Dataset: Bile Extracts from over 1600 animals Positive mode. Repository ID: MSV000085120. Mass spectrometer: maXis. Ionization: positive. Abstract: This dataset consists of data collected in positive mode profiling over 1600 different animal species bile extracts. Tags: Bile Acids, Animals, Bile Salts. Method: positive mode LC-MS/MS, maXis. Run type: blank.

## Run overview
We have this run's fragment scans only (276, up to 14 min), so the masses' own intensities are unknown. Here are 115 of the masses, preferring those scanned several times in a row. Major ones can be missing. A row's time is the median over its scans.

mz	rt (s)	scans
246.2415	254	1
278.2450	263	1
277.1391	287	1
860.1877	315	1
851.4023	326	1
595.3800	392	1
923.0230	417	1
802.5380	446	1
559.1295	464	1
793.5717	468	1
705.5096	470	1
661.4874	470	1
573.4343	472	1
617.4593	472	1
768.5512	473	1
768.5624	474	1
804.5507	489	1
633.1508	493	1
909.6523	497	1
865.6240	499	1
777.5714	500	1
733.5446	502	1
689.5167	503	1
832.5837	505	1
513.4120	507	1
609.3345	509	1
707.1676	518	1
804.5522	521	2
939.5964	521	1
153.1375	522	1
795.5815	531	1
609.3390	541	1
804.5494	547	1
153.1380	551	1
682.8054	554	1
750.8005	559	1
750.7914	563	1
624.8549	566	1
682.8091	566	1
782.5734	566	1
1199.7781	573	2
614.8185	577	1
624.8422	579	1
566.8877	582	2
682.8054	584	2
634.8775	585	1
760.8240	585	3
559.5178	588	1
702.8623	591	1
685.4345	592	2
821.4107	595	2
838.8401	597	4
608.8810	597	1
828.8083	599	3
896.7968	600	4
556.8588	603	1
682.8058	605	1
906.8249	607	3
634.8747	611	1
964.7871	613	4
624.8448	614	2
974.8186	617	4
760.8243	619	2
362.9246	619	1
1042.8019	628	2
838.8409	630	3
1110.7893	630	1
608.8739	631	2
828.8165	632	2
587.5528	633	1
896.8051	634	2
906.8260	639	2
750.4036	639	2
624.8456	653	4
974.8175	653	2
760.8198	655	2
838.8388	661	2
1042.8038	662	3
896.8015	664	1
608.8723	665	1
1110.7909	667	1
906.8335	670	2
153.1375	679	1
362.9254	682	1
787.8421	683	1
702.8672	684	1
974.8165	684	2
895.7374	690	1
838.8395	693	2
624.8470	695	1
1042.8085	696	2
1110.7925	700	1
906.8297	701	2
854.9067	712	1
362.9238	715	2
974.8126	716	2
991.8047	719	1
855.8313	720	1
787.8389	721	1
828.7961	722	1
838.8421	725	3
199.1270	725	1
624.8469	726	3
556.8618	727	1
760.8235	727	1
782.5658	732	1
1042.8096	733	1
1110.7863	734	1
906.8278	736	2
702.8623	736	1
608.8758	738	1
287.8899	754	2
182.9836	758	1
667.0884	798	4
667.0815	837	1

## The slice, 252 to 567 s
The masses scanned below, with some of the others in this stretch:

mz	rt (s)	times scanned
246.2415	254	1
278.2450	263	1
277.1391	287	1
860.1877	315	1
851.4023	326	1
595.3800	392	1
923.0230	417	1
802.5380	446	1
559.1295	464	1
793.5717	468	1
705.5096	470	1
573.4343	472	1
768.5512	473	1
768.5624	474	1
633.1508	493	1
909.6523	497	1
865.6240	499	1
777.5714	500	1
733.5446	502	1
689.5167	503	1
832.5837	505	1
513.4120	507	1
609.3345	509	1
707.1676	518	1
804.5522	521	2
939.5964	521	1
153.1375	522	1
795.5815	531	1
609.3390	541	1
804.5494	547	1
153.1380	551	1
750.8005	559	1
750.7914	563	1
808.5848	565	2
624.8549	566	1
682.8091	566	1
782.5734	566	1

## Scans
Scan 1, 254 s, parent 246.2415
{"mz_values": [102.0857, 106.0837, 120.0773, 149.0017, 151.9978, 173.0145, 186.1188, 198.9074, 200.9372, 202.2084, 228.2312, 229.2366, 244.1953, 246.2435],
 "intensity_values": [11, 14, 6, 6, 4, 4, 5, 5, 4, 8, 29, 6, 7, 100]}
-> Tentative composition C14H32NO2+.

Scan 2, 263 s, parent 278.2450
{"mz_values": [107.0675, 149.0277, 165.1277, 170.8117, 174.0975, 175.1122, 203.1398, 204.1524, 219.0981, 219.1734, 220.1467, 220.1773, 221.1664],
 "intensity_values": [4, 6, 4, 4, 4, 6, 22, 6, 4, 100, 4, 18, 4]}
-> Tentative composition C18H32NO+.
Peak assignments:
  165.1277 C11H17O+
  219.1734 C15H23O+

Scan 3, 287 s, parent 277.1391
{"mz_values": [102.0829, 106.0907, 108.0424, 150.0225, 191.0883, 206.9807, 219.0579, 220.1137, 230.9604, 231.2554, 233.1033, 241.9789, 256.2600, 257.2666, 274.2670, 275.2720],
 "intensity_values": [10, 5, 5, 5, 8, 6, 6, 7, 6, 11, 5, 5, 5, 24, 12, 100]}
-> The ion is C14H22NaO4+. Another ion of the same compound would help confirm this. Much of the strong signal is not assigned to this ion.

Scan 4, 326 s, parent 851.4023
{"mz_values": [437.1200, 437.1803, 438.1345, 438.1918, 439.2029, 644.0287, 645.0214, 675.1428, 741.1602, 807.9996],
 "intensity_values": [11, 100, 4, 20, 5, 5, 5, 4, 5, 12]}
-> Tentative composition C48H60NaO12+. A better scan would help confirm this.

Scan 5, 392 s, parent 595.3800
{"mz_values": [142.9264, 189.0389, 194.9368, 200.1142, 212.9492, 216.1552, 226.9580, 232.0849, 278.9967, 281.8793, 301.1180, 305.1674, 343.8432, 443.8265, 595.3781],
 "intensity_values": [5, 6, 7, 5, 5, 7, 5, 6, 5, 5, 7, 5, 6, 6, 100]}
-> The ion is C31H56NaO9+. Another ion of the same compound would help confirm this.

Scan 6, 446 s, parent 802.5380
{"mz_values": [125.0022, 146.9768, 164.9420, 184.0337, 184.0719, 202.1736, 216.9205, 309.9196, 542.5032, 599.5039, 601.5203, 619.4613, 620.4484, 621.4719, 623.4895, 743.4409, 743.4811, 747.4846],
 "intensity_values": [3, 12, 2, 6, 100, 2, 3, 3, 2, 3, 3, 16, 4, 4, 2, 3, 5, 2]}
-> Tentative composition C44H78NNaO8P+. A better scan would help confirm this.

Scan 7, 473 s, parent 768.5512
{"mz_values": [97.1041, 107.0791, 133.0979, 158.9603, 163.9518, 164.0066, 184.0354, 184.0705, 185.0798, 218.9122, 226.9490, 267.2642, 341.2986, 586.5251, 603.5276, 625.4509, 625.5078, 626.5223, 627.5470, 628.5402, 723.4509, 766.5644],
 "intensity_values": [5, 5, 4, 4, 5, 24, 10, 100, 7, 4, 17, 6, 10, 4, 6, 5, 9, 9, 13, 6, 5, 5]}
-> The ion is C43H79NO8P+.

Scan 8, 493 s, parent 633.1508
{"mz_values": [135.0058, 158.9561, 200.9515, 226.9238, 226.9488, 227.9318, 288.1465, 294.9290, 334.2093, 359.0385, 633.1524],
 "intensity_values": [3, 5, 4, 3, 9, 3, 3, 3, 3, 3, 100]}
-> Reads as siloxane background ion. A better scan would help confirm this.

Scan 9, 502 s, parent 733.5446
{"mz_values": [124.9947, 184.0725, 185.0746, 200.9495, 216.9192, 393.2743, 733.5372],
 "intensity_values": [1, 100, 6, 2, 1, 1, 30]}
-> Tentative composition C39H78N2O8P+.
Peak assignments:
  184.0725 C5H15NO4P+

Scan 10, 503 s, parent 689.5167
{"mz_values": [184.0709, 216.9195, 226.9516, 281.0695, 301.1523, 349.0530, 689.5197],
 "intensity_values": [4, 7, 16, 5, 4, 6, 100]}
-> Reads as inorganic or metal-containing ion.

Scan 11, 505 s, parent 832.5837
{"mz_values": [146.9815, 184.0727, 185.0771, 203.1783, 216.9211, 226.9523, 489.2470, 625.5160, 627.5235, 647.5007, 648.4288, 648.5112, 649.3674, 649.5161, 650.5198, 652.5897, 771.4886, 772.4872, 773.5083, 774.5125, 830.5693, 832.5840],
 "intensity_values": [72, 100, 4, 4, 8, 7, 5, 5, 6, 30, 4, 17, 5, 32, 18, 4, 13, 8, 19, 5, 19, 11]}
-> A weak lead: PC 40:7, C48H82NO8P, [M+H]+.
Peak assignments:
  184.0727 C5H15NO4P+
  203.1783 C15H23+
  773.5083 C45H74O8P+
  832.5840 precursor

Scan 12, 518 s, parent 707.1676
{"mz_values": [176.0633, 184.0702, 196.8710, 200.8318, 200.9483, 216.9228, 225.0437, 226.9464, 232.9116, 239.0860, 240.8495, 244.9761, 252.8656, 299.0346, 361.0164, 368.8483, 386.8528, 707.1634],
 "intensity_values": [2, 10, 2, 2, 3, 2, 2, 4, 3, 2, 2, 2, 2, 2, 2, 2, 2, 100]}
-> Reads as siloxane background ion. A better scan would help confirm this.

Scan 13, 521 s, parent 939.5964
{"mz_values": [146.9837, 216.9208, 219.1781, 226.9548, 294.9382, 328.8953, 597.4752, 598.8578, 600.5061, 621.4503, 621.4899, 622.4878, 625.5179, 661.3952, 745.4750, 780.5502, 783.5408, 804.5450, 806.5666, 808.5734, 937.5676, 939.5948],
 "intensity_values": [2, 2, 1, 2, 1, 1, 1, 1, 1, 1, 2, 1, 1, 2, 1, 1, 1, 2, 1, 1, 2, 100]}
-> A weak lead: PI 40:3, C49H89O13P, [M+Na]+. A better scan would help confirm this.
Peak assignments:
  146.9837 C4H4O4P+
  939.5948 precursor

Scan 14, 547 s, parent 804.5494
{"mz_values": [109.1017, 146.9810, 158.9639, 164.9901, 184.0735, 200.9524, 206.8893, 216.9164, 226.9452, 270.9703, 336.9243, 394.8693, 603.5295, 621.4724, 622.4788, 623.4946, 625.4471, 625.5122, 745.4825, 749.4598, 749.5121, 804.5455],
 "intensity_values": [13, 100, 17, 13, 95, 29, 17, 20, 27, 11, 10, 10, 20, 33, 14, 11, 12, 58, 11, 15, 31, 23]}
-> Tentative composition C46H79NO8P+.

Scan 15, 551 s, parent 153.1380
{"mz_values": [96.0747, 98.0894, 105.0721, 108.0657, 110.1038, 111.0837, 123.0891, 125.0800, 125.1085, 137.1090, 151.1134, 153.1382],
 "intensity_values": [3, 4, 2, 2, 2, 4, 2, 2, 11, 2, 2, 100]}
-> Tentative composition C9H17N2+.

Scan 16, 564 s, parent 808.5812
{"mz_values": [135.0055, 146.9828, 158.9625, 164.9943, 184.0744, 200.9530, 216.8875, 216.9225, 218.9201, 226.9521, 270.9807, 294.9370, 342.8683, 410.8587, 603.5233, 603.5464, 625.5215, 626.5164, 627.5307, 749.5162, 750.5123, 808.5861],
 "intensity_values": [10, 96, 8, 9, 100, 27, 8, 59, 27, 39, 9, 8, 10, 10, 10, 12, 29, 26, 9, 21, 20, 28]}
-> Tentative composition C46H83NO8P+. Likely class: Glycerophospholipids.
Peak assignments:
  146.9828 C4H4O4P+
  164.9943 C4H6O5P+
  749.5162 C43H74O8P+
  750.5123 C42H73NO8P+
  808.5861 precursor

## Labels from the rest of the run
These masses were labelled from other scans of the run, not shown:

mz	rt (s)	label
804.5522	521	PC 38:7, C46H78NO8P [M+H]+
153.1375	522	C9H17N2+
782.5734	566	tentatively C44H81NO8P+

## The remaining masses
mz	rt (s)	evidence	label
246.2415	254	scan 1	tentatively C14H32NO2+
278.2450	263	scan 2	tentatively C18H32NO+
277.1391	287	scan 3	probably C14H22NaO4+ (the spectrum may be mixed)
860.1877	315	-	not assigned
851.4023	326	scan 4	tentatively C48H60NaO12+
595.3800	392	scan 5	probably C31H56NaO9+
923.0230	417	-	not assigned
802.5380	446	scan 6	tentatively C44H78NNaO8P+
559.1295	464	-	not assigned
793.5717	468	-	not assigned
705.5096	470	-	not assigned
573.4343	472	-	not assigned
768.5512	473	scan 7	probably C43H79NO8P+
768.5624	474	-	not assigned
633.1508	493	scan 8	probably a siloxane background ion
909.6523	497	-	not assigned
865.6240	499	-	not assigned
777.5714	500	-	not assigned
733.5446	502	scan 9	tentatively C39H78N2O8P+
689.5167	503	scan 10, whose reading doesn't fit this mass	not assigned
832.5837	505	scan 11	tentatively PC 40:7, C48H82NO8P [M+H]+
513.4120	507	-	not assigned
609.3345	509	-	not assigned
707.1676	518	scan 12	probably a siloxane background ion
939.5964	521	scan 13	tentatively PI 40:3, C49H89O13P [M+Na]+
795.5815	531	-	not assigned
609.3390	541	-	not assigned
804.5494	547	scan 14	tentatively C46H79NO8P+
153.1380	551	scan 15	tentatively C9H17N2+
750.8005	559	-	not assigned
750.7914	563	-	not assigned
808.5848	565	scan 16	tentatively C46H83NO8P+
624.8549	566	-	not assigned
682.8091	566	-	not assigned